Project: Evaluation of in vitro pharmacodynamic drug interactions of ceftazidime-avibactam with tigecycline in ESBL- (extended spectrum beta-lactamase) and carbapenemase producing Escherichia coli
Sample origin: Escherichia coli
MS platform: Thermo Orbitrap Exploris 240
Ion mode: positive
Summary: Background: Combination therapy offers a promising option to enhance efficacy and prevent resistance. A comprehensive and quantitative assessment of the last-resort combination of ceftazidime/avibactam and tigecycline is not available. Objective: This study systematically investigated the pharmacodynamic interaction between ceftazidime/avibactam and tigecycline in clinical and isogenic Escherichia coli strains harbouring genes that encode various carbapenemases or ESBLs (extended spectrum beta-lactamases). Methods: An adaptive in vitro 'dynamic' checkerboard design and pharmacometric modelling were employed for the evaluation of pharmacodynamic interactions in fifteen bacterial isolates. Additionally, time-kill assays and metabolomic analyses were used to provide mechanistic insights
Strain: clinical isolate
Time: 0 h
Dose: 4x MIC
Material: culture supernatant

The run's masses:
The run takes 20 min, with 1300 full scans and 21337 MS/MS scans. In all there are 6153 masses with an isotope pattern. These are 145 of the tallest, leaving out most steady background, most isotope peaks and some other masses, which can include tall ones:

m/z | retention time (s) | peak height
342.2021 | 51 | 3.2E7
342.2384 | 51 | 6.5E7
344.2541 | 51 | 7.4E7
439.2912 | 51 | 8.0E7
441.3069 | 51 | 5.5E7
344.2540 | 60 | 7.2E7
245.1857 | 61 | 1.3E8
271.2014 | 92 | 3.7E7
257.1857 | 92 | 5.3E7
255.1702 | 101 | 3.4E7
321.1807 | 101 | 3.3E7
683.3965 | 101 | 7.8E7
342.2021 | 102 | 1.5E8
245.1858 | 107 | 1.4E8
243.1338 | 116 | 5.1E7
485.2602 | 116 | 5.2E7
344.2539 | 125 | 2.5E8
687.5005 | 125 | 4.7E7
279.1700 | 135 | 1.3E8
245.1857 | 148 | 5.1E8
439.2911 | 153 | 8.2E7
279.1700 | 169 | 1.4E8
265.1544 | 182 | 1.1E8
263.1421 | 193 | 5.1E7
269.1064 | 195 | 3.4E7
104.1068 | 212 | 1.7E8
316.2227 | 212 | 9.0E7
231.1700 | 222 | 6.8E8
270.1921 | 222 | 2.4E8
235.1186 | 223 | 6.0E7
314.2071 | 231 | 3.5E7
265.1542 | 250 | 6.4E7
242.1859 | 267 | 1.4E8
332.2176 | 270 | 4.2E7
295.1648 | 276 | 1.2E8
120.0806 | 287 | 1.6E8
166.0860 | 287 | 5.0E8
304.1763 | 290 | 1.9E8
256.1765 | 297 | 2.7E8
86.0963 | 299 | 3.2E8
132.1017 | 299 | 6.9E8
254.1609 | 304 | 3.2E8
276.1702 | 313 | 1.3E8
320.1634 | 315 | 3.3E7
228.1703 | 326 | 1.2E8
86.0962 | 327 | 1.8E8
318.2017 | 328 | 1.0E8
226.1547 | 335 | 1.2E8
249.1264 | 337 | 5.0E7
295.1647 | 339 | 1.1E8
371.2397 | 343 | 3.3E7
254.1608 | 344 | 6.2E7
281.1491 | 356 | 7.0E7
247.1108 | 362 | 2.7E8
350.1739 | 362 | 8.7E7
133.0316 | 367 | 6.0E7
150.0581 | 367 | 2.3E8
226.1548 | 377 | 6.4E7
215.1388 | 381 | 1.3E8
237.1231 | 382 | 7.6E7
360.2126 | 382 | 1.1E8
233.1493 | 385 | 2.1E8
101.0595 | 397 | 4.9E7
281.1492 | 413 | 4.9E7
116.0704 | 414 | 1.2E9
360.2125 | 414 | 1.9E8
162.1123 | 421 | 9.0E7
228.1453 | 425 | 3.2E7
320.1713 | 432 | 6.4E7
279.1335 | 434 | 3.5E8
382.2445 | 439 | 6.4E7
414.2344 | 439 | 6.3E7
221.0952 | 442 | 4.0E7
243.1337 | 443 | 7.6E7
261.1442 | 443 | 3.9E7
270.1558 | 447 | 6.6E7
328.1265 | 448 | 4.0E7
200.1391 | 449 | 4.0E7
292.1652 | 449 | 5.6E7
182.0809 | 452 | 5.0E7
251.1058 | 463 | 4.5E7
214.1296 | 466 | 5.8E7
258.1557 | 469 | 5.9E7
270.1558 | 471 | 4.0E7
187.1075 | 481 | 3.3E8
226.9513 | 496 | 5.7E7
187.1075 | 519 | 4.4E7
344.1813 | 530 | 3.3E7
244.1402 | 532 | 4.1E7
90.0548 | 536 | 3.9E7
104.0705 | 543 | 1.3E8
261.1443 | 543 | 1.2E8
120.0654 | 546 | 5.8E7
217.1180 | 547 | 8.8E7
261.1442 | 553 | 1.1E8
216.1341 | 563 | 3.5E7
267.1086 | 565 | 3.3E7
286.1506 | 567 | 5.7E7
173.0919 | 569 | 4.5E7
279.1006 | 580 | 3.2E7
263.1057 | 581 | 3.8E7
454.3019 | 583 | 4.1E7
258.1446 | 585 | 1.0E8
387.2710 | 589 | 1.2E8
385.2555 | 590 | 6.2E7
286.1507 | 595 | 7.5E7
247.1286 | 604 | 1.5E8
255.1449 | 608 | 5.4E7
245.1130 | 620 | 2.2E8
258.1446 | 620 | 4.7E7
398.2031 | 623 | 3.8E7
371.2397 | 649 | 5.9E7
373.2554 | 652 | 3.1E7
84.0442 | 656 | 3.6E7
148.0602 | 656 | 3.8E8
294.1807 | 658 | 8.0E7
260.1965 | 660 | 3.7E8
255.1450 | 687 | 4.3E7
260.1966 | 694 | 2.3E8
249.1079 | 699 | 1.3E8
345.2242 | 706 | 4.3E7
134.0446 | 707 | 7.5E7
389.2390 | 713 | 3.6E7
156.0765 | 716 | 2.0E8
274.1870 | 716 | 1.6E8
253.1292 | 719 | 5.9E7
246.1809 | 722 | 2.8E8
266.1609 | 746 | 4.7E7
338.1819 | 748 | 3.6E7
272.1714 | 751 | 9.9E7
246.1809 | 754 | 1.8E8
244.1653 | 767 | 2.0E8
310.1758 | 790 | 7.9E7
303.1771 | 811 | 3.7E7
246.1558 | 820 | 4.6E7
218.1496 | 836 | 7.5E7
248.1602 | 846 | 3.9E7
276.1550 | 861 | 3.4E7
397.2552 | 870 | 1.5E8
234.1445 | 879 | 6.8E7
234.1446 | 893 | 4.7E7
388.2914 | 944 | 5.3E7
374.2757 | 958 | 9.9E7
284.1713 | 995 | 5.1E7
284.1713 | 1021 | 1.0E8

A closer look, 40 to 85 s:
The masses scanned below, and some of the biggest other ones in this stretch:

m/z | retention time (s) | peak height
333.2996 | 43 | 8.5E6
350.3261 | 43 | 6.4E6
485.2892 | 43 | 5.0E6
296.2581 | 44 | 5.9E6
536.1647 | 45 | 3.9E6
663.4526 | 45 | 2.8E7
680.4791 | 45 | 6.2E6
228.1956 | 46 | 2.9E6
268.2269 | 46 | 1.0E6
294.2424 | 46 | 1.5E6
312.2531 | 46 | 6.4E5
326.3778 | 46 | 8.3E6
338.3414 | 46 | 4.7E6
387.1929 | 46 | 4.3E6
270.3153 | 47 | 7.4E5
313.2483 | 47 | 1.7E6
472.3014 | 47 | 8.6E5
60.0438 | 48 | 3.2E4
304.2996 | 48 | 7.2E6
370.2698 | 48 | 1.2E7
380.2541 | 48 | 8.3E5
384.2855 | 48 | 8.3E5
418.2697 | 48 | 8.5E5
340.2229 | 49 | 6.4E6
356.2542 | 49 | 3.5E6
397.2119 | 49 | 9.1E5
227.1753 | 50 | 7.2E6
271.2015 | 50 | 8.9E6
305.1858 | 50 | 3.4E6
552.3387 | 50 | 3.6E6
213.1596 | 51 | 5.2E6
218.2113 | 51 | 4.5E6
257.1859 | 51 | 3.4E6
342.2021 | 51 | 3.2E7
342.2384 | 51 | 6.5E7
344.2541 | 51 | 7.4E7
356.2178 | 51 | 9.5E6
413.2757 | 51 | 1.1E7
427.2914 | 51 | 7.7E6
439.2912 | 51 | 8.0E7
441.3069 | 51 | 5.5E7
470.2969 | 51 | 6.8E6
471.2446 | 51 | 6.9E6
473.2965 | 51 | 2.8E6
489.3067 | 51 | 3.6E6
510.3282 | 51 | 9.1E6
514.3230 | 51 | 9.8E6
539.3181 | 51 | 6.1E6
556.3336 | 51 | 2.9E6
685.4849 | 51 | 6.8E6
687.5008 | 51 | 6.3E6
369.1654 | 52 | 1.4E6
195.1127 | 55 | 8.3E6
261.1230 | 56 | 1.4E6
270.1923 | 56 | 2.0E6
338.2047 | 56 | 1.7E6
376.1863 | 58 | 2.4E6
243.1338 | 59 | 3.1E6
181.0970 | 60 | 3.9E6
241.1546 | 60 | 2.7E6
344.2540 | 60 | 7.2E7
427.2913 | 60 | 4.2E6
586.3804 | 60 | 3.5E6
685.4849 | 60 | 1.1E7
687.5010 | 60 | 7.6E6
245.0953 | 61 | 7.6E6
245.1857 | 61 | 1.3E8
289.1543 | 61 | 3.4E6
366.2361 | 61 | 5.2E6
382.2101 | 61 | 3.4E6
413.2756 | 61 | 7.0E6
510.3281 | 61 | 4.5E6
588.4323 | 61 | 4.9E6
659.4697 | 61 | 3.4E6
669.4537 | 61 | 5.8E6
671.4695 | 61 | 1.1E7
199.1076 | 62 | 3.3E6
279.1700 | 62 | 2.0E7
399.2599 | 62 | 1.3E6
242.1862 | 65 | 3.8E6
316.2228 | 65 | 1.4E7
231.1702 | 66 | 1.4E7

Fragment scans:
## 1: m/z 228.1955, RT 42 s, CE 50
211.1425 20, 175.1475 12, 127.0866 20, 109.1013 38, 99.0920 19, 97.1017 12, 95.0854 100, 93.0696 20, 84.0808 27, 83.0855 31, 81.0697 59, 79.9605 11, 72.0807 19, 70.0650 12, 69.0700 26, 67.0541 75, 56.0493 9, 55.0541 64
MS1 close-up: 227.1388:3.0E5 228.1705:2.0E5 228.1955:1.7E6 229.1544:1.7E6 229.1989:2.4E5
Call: Ion C13H26NO2+, likely [M+H]+ of C13H25NO2; structure open.
Chance of each structure for C13H25NO2 [M+H]+:
- 0.29 13-aminotridec-8-enoic acid, NCCCCC=CCCCCCCC(=O)O
- 0.04 2-aminotridec-12-enoic acid, C=CCCCCCCCCCC(N)C(=O)O
- 0.03 12-oxotridecanamide, CC(=O)CCCCCCCCCCC(N)=O
- 0.64 not listed
Peak assignments:
- 175.1475: C13H19+ loss of 2 H2O + NH3
- 109.1013: C8H13+ loss of C5H13NO2
- 97.1017: C7H13+ loss of C6H13NO2
- 95.0854: C7H11+ loss of C6H15NO2
- 93.0696: C7H9+
- 84.0808: C5H10N+ loss of C8H16O2
- 83.0855: C6H11+ loss of C7H15NO2
- 81.0697: C6H9+ loss of C7H17NO2
- 72.0807: C4H10N+ loss of C9H16O2
- 70.0650: C4H8N+ loss of C9H18O2
- 69.0700: C5H9+ loss of C8H17NO2
- 67.0541: C5H7+ loss of C8H19NO2
- 56.0493: C3H6N+ loss of C10H20O2
- 55.0541: C4H7+ loss of C9H19NO2

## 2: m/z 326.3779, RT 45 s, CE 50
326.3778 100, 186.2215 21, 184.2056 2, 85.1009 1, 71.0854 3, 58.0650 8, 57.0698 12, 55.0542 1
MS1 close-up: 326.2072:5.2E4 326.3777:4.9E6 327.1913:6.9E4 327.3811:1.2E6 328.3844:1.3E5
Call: The ion is C22H48N+. Likely class: Organonitrogen compounds.
Peak assignments:
- 326.3778: C22H48N+ precursor
- 186.2215: C12H28N+ loss of C10H20
- 184.2056: C12H26N+ loss of C10H22
- 85.1009: C6H13+
- 71.0854: C5H11+
- 58.0650: C3H8N+
- 57.0698: C4H9+

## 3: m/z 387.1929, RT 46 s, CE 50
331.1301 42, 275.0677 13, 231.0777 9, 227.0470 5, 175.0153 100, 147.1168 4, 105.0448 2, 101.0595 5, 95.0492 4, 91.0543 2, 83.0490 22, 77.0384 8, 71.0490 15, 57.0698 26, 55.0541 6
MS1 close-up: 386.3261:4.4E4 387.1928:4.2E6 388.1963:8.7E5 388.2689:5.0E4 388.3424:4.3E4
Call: Ion formula probably C21H27N2O5+.

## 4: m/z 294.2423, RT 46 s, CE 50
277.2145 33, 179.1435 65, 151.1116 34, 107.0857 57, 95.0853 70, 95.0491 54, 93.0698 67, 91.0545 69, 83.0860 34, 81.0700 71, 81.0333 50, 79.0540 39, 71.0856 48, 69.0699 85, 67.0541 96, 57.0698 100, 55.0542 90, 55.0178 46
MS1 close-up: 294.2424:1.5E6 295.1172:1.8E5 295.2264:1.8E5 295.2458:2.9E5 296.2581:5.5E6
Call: The ion is C18H32NO2+.
Peak assignments:
- 179.1435: C12H19O+ loss of C6H13NO
- 151.1116: C10H15O+ loss of C8H17NO
- 107.0857: C8H11+ loss of C10H21NO2
- 95.0853: C7H11+ loss of C11H21NO2
- 95.0491: C6H7O+ loss of C12H25NO
- 93.0698: C7H9+
- 91.0545: C7H7+
- 83.0860: C6H11+
- 81.0700: C6H9+
- 81.0333: C5H5O+
- 79.0540: C6H7+
- 71.0856: C5H11+
- 69.0699: C5H9+
- 67.0541: C5H7+
- 57.0698: C4H9+
- 55.0542: C4H7+
- 55.0178: C3H3O+

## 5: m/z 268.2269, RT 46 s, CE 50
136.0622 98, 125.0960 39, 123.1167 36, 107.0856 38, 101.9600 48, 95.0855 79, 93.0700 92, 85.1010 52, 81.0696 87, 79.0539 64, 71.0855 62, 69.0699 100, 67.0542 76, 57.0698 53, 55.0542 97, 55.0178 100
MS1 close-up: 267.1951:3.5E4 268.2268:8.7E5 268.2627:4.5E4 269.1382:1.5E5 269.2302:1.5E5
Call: The ion is C16H30NO2+.
Peak assignments:
- 125.0960: C8H13O+ loss of C8H17NO
- 123.1167: C9H15+ loss of C7H15NO2
- 107.0856: C8H11+ loss of C8H19NO2
- 95.0855: C7H11+ loss of C9H19NO2
- 93.0700: C7H9+ loss of C9H21NO2
- 85.1010: C6H13+ loss of C10H17NO2
- 81.0696: C6H9+ loss of C10H21NO2
- 79.0539: C6H7+ loss of C10H23NO2
- 71.0855: C5H11+ loss of C11H19NO2
- 69.0699: C5H9+ loss of C11H21NO2
- 67.0542: C5H7+
- 57.0698: C4H9+
- 55.0542: C4H7+
- 55.0178: C3H3O+

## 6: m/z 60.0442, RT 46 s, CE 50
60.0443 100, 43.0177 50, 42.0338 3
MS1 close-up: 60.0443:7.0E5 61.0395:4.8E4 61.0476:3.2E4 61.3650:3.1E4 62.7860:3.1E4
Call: The ion is C2H6NO+. Likely class: Carboximidic acids and derivatives.
Peak assignments:
- 60.0443: C2H6NO+ precursor
- 43.0177: C2H3O+ loss of NH3
- 42.0338: C2H4N+ loss of H2O

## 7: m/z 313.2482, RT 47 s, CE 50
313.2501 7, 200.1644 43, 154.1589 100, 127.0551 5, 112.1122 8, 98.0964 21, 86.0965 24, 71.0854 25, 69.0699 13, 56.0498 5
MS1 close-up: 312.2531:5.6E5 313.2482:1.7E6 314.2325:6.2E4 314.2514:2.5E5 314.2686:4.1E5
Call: The ion is C17H33N2O3+. Likely class: Carboxylic acids and derivatives.
Peak assignments:
- 313.2501: C17H33N2O3+ precursor
- 200.1644: C11H22NO2+ loss of C6H11NO
- 154.1589: C10H20N+ loss of C7H13NO3
- 112.1122: C7H14N+
- 98.0964: C6H12N+
- 86.0965: C5H12N+
- 71.0854: C5H11+
- 69.0699: C5H9+
- 56.0498: C3H6N+

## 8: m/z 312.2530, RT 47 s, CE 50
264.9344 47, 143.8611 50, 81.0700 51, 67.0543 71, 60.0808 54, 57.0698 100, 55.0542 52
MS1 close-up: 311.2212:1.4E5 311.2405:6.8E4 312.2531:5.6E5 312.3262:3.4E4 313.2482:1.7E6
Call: The ion is C18H34NO3+.
Peak assignments:
- 81.0700: C6H9+
- 67.0543: C5H7+
- 60.0808: C3H10N+
- 57.0698: C4H9+
- 55.0542: C4H7+

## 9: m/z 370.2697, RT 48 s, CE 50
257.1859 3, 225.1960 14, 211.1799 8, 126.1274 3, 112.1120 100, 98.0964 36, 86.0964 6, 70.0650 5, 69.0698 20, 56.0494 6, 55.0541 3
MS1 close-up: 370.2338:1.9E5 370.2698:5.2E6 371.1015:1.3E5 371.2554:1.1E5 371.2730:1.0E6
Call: Ion C19H36N3O4+, likely [M+H]+ of C19H35N3O4; structure open.
Peak assignments:
- 225.1960: C13H25N2O+ loss of C6H11NO3
- 211.1799: C12H23N2O+ loss of C7H13NO3
- 112.1120: C7H14N+
- 98.0964: C6H12N+
- 86.0964: C5H12N+
- 70.0650: C4H8N+
- 69.0698: C5H9+
- 56.0494: C3H6N+

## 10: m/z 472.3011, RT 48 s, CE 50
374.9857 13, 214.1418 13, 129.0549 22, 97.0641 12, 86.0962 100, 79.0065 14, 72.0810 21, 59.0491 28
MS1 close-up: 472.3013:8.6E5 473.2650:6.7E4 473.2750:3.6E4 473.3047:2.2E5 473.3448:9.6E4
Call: Ion C23H42N3O7+, likely [M+H]+ of C23H41N3O7; structure open. Likely class: Carboxylic acids and derivatives. Another ion of the same compound would help confirm this.
Peak assignments:
- 129.0549: C6H9O3+
- 97.0641: C6H9O+
- 86.0962: C5H12N+
- 72.0810: C4H10N+
- 59.0491: C3H7O+

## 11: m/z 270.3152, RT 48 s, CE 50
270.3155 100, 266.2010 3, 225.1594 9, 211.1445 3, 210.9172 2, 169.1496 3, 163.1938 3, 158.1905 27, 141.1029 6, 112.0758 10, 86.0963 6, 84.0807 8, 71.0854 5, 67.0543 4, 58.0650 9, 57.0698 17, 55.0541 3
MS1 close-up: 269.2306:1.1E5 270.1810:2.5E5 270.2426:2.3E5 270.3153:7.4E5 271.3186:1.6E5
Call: The ion is C18H40N+. Likely class: Organonitrogen compounds.
Peak assignments:
- 270.3155: C18H40N+ precursor
- 158.1905: C10H24N+ loss of C8H16
- 86.0963: C5H12N+ loss of C13H28
- 71.0854: C5H11+ loss of C13H29N
- 58.0650: C3H8N+
- 57.0698: C4H9+
- 55.0541: C4H7+

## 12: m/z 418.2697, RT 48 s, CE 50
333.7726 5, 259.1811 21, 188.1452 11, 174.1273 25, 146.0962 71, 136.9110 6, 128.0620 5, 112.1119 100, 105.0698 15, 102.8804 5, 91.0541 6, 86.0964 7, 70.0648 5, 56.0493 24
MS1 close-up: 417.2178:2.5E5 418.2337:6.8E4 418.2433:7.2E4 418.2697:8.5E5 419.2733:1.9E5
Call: Ion formula probably C23H36N3O4+.
Peak assignments:
- 259.1811: C16H23N2O+ loss of C7H13NO3
- 174.1273: C12H16N+
- 146.0962: C10H12N+
- 112.1119: C7H14N+
- 105.0698: C8H9+
- 91.0541: C7H7+
- 86.0964: C5H12N+
- 70.0648: C4H8N+
- 56.0493: C3H6N+

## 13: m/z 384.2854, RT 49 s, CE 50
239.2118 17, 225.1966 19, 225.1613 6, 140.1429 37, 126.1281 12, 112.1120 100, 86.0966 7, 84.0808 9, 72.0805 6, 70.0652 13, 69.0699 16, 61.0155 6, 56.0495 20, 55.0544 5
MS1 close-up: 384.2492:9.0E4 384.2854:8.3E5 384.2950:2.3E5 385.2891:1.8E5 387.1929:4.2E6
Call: Ion C20H38N3O4+, likely [M+H]+ of C20H37N3O4; structure open.
Peak assignments:
- 239.2118: C14H27N2O+ loss of C6H11NO3
- 225.1966: C13H25N2O+ loss of C7H13NO3
- 140.1429: C9H18N+
- 126.1281: C8H16N+
- 112.1120: C7H14N+
- 86.0966: C5H12N+
- 84.0808: C5H10N+
- 72.0805: C4H10N+
- 70.0652: C4H8N+
- 69.0699: C5H9+
- 56.0495: C3H6N+
- 55.0544: C4H7+

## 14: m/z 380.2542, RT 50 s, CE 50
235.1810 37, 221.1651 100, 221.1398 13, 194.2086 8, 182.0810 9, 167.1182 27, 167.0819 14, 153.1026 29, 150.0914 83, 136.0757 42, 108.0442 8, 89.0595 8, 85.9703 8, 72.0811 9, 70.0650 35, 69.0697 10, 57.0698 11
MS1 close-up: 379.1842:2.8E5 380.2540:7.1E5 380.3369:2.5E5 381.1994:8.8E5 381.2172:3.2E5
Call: Ion formula probably C20H34N3O4+.
Peak assignments:
- 235.1810: C14H23N2O+ loss of C6H11NO3
- 221.1651: C13H21N2O+ loss of C7H13NO3
- 182.0810: C9H12NO3+ loss of C11H22N2O
- 167.1182: C9H15N2O+
- 167.0819: C8H11N2O2+
- 153.1026: C8H13N2O+
- 150.0914: C9H12NO+
- 136.0757: C8H10NO+
- 108.0442: C6H6NO+
- 72.0811: C4H10N+
- 70.0650: C4H8N+
- 69.0697: C5H9+
- 57.0698: C4H9+

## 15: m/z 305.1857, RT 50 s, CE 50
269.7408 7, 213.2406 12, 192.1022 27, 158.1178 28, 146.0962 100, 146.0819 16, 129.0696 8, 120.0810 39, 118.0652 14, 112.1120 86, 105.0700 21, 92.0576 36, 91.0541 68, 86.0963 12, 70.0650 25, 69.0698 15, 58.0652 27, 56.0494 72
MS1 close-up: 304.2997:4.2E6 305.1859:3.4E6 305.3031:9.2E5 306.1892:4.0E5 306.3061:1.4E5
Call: Ion formula probably C17H25N2O3+. Likely class: Carboxylic acids and derivatives.
Chance of each structure:
- 0.22 Ethylaminobenzylmethylcarbonyl group, CCCCC(C(=O)O)N1CCNC(Cc2ccccc2)C1=O as [M+H]+
- 0.04 CC(C)CC(NCCNC(Cc1ccccc1)C(=O)O)C(=O)O as [M+H-H2O]+ (in silico)
- 0.74 not listed
Peak assignments:
- 192.1022: C11H14NO2+ loss of C6H11NO
- 158.1178: C8H16NO2+ loss of C9H9NO
- 146.0962: C10H12N+ loss of C7H13NO3
- 146.0819: C6H12NO3+ loss of C11H13N
- 129.0696: C10H9+ loss of C7H16N2O3
- 120.0810: C8H10N+ loss of C9H15NO3
- 118.0652: C8H8N+ loss of C9H17NO3
- 112.1120: C7H14N+ loss of C10H11NO3
- 105.0700: C8H9+
- 91.0541: C7H7+
- 86.0963: C5H12N+
- 70.0650: C4H8N+
- 69.0698: C5H9+
- 58.0652: C3H8N+
- 56.0494: C3H6N+

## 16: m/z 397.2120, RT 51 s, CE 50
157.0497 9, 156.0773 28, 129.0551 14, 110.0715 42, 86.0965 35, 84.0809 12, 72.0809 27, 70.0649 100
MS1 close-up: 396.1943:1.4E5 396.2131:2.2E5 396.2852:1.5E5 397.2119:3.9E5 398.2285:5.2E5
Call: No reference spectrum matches. Formula: undetermined. By mass alone: 157.0497 C7H9O4+, 110.0715 C5H8N3+, 86.0965 C5H12N+, 84.0809 C5H10N+, 72.0809 C4H10N+, 70.0649 C4H8N+.

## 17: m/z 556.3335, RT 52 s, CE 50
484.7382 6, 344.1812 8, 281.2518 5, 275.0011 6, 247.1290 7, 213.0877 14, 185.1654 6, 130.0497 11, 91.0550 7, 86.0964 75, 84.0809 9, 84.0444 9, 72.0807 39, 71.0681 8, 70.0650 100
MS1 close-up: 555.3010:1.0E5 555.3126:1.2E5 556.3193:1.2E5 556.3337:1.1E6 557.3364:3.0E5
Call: Ion C26H46N5O8+, likely [M+H]+ of C26H45N5O8; structure open. This scan alone may not settle the call.
Peak assignments:
- 344.1812: C15H26N3O6+
- 247.1290: C10H19N2O5+
- 213.0877: C9H13N2O4+
- 185.1654: C10H21N2O+
- 130.0497: C5H8NO3+
- 91.0550: C7H7+
- 86.0964: C5H12N+
- 84.0809: C5H10N+
- 84.0444: C4H6NO+
- 72.0807: C4H10N+
- 70.0650: C4H8N+

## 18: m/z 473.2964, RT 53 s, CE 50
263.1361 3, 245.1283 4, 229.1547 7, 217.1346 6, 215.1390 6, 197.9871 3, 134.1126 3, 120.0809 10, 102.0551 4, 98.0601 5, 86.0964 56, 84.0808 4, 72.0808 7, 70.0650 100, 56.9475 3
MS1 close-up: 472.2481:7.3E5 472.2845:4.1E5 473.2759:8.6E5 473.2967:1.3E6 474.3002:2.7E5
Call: The ion is C22H41N4O7+.
Peak assignments:
- 229.1547: C11H21N2O3+
- 215.1390: C10H19N2O3+
- 120.0809: C8H10N+
- 98.0601: C5H8NO+
- 86.0964: C5H12N+
- 72.0808: C4H10N+
- 70.0650: C4H8N+

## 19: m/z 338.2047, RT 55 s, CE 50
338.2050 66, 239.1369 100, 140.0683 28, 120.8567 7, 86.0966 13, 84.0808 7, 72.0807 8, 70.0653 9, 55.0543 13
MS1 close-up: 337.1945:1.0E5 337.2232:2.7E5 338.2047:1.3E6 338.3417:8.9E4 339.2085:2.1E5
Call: Ion C15H29N3NaO4+, likely [M+Na]+ of C15H29N3O4; structure open.
Chance of each structure for C15H29N3O4 [M+Na]+:
- 0.35 CC(C)C(N)C(=O)NC(C(=O)NC(C(=O)O)C(C)C)C(C)C
- 0.65 not listed
Peak assignments:
- 338.2050: C15H29N3NaO4+ precursor
- 239.1369: C10H20N2NaO3+ loss of C5H9NO
- 140.0683: C5H11NNaO2+ loss of C10H18N2O2
- 86.0966: C5H12N+
- 84.0808: C5H10N+
- 72.0807: C4H10N+
- 70.0653: C4H8N+
- 55.0543: C4H7+

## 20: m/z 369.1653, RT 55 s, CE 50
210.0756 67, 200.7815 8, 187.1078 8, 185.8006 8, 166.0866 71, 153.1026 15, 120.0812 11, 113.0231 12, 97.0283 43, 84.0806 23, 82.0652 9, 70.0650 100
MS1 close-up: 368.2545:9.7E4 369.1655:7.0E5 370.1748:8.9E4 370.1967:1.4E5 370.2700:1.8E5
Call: Ion C17H25N2O7+, likely [M+H]+ of C17H24N2O7; structure open. Likely class: Carboxylic acids and derivatives.
Peak assignments:
- 210.0756: C10H12NO4+ loss of C7H13NO3
- 187.1078: C8H15N2O3+ loss of C9H10O4
- 166.0866: C9H12NO2+
- 153.1026: C8H13N2O+
- 120.0812: C8H10N+
- 113.0231: C5H5O3+
- 97.0283: C5H5O2+
- 84.0806: C5H10N+
- 82.0652: C5H8N+
- 70.0650: C4H8N+

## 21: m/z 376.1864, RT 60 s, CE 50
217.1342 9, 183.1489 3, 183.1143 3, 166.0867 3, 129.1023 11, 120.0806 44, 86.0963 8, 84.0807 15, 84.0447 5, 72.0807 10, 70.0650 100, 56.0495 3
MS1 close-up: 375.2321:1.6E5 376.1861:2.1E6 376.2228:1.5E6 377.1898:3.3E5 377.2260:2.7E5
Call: Ion C19H26N3O5+, likely [M+H]+ of C19H25N3O5; structure open.
Peak assignments:
- 217.1342: C13H17N2O+ loss of C6H9NO4
- 129.1023: C6H13N2O+
- 120.0806: C8H10N+
- 86.0963: C5H12N+
- 84.0807: C5H10N+
- 84.0447: C4H6NO+
- 72.0807: C4H10N+
- 70.0650: C4H8N+

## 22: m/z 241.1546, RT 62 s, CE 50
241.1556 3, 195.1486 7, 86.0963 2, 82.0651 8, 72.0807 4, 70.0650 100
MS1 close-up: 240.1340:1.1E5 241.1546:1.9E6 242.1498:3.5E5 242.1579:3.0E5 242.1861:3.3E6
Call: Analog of H-Pro-Val-OH (CC(C)C(NC(=O)C1CCCN1)C(=O)O); mass difference +26.0157, +C2H2. Formula C12H20N2O3, [M+H]+. Suggests C2H2 more (two carbons and a double bond). Treat the relationship as a lead only.
Peak assignments:
- 241.1556: C12H21N2O3+ precursor
- 195.1486: C11H19N2O+ loss of CH2O2
- 86.0963: C5H12N+ loss of C7H9NO3
- 72.0807: C4H10N+ loss of C8H11NO3
- 70.0650: C4H8N+ loss of C8H13NO3

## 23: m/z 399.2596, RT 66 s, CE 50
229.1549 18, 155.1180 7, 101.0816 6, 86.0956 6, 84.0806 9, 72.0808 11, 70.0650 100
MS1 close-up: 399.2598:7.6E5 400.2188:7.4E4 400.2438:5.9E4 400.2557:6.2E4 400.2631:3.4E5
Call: Ion C19H35N4O5+, likely [M+H]+ of C19H34N4O5; structure open.
Chance of each structure for C19H34N4O5 [M+H]+:
- 0.18 CCC(C)C(NC(=O)C1CCCN1C(=O)C(NC(=O)C(C)N)C(C)C)C(=O)O
- 0.04 CC(C)CC(NC(=O)C1CCCN1C(=O)C(NC(=O)C(C)N)C(C)C)C(=O)O (in silico)
- 0.78 not listed
Peak assignments:
- 229.1549: C11H21N2O3+ loss of C8H14N2O2
- 155.1180: C8H15N2O+
- 86.0956: C5H12N+
- 84.0806: C5H10N+
- 72.0808: C4H10N+
- 70.0650: C4H8N+

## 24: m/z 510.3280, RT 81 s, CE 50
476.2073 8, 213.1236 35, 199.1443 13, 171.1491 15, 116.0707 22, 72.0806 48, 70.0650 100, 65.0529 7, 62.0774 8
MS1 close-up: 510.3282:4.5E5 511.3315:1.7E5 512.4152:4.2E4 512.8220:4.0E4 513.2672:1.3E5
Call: Ion C25H44N5O6+, likely [M+H]+ of C25H43N5O6; structure open. Likely class: Polypeptides.
Chance of each structure for C25H43N5O6 [M+H]+:
- 0.53 CC(C)C(N)C(=O)NC(C(=O)NC(C(=O)N1CCCC1C(=O)N1CCCC1C(=O)O)C(C)C)C(C)C
- 0.47 not listed
Peak assignments:
- 213.1236: C10H17N2O3+
- 199.1443: C10H19N2O2+
- 171.1491: C9H19N2O+
- 116.0707: C5H10NO2+
- 72.0806: C4H10N+
- 70.0650: C4H8N+

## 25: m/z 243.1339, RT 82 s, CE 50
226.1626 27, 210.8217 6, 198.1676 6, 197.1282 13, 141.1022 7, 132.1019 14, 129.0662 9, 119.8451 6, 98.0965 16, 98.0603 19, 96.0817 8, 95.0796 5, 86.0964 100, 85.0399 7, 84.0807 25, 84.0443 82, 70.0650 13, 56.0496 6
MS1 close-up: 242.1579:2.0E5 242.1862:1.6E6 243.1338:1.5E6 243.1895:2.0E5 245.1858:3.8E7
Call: The ion is C11H19N2O4+. Likely class: Carboxylic acids and derivatives.
Peak assignments:
- 197.1282: C10H17N2O2+ loss of CH2O2
- 141.1022: C7H13N2O+ loss of C4H6O3
- 132.1019: C6H14NO2+ loss of C5H5NO2
- 129.0662: C5H9N2O2+ loss of C6H10O2
- 98.0965: C6H12N+ loss of C5H7NO4
- 98.0603: C5H8NO+ loss of C6H11NO3
- 86.0964: C5H12N+ loss of C6H7NO4
- 85.0399: C3H5N2O+ loss of C8H14O3
- 84.0807: C5H10N+ loss of C6H9NO4
- 84.0443: C4H6NO+ loss of C7H13NO3
- 70.0650: C4H8N+ loss of C7H11NO4
- 56.0496: C3H6N+ loss of C8H13NO4

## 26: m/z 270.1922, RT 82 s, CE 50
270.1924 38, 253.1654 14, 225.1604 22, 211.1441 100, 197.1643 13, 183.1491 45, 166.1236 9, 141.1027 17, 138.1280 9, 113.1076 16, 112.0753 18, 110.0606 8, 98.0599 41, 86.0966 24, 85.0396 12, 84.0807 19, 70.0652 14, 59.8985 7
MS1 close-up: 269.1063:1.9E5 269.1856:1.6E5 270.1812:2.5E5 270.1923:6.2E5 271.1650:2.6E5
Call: Ion C12H24N5O2+, likely [M+H]+ of C12H23N5O2; structure open.
Chance of each structure for C12H23N5O2 [M+H]+:
- 0.44 cyclo(L-Leu-Arg), CC(C)CC1NC(=O)C(CCCNC(=N)N)NC1=O
- 0.07 CCC(C)C1NC(=O)C(CCCNC(=N)N)NC1=O (in silico)
- 0.49 not listed
Peak assignments:
- 270.1924: C12H24N5O2+ precursor
- 253.1654: C12H21N4O2+ loss of NH3
- 211.1441: C11H19N2O2+ loss of CH5N3
- 197.1643: C11H21N2O+ loss of CH3N3O
- 183.1491: C10H19N2O+ loss of C2H5N3O
- 141.1027: C7H13N2O+ loss of C5H11N3O
- 138.1280: C9H16N+ loss of C3H8N4O2
- 113.1076: C6H13N2+ loss of C6H11N3O2
- 112.0753: C6H10NO+ loss of C6H14N4O
- 110.0606: C6H8NO+ loss of C6H16N4O
- 98.0599: C5H8NO+ loss of C7H16N4O
- 86.0966: C5H12N+ loss of C7H12N4O2
- 85.0396: C3H5N2O+ loss of C9H19N3O
- 84.0807: C5H10N+ loss of C7H14N4O2
- 70.0652: C4H8N+

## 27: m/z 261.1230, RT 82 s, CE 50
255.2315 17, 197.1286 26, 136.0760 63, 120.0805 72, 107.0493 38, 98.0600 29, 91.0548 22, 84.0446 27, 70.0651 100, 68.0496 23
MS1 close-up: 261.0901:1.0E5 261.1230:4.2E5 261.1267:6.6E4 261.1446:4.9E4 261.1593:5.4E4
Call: The ion is C14H17N2O3+. Likely class: Carboxylic acids and derivatives.
Peak assignments:
- 136.0760: C8H10NO+ loss of C6H7NO2
- 120.0805: C8H10N+ loss of C6H7NO3
- 107.0493: C7H7O+ loss of C7H10N2O2
- 98.0600: C5H8NO+ loss of C9H9NO2
- 91.0548: C7H7+ loss of C7H10N2O3
- 84.0446: C4H6NO+ loss of C10H11NO2
- 70.0651: C4H8N+ loss of C10H9NO3
- 68.0496: C4H6N+ loss of C10H11NO3

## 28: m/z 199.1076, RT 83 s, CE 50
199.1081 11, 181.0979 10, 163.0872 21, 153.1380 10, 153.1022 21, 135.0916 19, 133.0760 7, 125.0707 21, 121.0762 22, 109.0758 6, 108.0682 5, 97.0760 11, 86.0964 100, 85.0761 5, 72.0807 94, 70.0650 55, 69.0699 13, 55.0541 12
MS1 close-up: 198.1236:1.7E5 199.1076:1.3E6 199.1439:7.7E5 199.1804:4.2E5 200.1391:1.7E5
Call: The ion is C9H15N2O3+.
Peak assignments:
- 199.1081: C9H15N2O3+ precursor
- 181.0979: C9H13N2O2+ loss of H2O
- 163.0872: C9H11N2O+ loss of 2 H2O
- 153.1022: C8H13N2O+ loss of CH2O2
- 135.0916: C8H11N2+ loss of CH2O2 + H2O
- 133.0760: C8H9N2+
- 125.0707: C6H9N2O+ loss of C3H6O2
- 121.0762: C7H9N2+ loss of C2H6O3
- 109.0758: C6H9N2+ loss of C3H6O3
- 97.0760: C5H9N2+ loss of C4H6O3
- 86.0964: C5H12N+ loss of C4H3NO3
- 85.0761: C4H9N2+ loss of C5H6O3
- 72.0807: C4H10N+ loss of C5H5NO3
- 70.0650: C4H8N+ loss of C5H7NO3
- 69.0699: C5H9+ loss of C4H6N2O3
- 55.0541: C4H7+ loss of C5H8N2O3

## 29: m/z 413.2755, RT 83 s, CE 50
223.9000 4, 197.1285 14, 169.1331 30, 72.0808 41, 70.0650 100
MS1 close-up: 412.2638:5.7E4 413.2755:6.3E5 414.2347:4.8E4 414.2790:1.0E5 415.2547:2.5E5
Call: Ion C20H37N4O5+, likely [M+H]+ of C20H36N4O5; structure open. Likely class: Polypeptides.
Chance of each structure for C20H36N4O5 [M+H]+:
- 0.20 CC(C)C(NC(=O)C(NC(=O)C(NC(=O)C1CCCN1)C(C)C)C(C)C)C(=O)O (in silico)
- 0.80 not listed
Peak assignments:
- 197.1285: C10H17N2O2+
- 169.1331: C9H17N2O+
- 72.0808: C4H10N+
- 70.0650: C4H8N+

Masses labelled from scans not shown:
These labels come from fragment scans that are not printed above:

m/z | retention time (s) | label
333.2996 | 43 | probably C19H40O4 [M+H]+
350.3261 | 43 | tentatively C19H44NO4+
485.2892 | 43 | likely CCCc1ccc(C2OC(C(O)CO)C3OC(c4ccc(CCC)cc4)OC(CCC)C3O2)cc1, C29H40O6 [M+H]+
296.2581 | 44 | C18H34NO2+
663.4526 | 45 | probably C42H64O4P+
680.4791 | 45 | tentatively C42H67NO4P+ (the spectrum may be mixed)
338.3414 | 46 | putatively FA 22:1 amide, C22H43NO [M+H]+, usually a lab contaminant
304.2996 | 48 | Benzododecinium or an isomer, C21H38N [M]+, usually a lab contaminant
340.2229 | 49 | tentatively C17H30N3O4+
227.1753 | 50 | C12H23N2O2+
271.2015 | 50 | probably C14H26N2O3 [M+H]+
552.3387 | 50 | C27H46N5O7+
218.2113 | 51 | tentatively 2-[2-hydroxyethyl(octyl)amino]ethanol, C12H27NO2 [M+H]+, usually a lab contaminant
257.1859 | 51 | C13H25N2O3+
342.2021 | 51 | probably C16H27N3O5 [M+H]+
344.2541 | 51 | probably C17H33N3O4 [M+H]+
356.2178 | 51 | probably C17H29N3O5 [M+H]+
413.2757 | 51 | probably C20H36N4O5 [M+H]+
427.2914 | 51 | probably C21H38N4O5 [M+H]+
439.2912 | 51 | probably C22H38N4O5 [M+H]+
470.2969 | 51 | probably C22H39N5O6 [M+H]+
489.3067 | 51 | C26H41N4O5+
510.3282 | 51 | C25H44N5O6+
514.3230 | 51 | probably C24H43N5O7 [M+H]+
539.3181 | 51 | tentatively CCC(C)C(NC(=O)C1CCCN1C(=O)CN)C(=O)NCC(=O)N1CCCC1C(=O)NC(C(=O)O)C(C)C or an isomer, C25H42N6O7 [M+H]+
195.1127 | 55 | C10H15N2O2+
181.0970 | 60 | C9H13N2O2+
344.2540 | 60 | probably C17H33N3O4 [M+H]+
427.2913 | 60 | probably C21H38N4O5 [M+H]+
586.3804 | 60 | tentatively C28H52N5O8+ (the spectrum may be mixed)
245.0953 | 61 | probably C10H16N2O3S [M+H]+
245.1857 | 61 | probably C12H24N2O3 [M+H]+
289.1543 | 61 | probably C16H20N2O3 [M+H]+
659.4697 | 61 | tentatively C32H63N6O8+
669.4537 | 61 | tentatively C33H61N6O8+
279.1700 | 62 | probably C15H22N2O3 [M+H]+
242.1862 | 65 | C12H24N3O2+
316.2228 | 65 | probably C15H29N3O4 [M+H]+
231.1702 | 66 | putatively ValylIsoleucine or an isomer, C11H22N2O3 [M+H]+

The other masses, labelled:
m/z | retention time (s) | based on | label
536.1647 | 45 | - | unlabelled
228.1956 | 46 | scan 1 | probably C13H25NO2 [M+H]+
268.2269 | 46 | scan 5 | C16H30NO2+
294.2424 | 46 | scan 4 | C18H32NO2+
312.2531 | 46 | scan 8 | C18H34NO3+
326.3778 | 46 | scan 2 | C22H48N+
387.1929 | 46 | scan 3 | tentatively C21H27N2O5+
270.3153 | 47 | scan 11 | C18H40N+
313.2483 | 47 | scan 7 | C17H33N2O3+
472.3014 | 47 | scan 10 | probably C23H41N3O7 [M+H]+
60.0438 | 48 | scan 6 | C2H6NO+
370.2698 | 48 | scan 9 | probably C19H35N3O4 [M+H]+
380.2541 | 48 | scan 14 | tentatively C20H34N3O4+
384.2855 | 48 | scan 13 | probably C20H37N3O4 [M+H]+
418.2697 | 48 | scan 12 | tentatively C23H36N3O4+
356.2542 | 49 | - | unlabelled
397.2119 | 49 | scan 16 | unlabelled
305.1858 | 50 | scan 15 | tentatively C17H25N2O3+
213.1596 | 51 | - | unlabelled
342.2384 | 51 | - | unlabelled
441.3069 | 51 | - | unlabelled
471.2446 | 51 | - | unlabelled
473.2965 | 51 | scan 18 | C22H41N4O7+
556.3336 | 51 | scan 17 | probably C26H45N5O8 [M+H]+
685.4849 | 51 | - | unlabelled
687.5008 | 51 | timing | probably [2M+H]+ of the molecule that gives 344.2541 (C17H33N3O4)
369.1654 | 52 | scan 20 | probably C17H24N2O7 [M+H]+
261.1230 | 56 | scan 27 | C14H17N2O3+
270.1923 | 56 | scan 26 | probably C12H23N5O2 [M+H]+
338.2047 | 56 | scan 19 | probably C15H29N3O4 [M+Na]+
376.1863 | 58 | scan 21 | probably C19H25N3O5 [M+H]+
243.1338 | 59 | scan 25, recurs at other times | C11H19N2O4+ (perhaps background, or a peak's tail)
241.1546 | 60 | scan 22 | probably C12H20N2O3 [M+H]+
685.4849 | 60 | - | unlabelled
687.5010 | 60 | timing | probably [2M+H]+ of the molecule that gives 344.2540 (C17H33N3O4)
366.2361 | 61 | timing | probably [M+Na]+ of the molecule that gives 344.2540 (C17H33N3O4)
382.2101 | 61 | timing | probably [M+K]+ of the molecule that gives 344.2540 (C17H33N3O4)
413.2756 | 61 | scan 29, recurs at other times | probably C20H36N4O5 [M+H]+ (perhaps background, or a peak's tail)
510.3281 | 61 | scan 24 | probably C25H43N5O6 [M+H]+
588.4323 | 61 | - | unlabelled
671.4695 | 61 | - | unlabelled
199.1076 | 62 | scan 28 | C9H15N2O3+
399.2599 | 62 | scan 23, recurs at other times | probably C19H34N4O5 [M+H]+ (perhaps background, or a peak's tail)

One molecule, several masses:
- At 51 s, 2 masses probably come from one molecule, C17H33N3O4: 344.2541 [M+H]+ and 687.5008 [2M+H]+.
- At 60 s, 4 masses probably come from one molecule, C17H33N3O4: 344.2540 [M+H]+, 366.2361 [M+Na]+, 382.2101 [M+K]+ and 687.5010 [2M+H]+.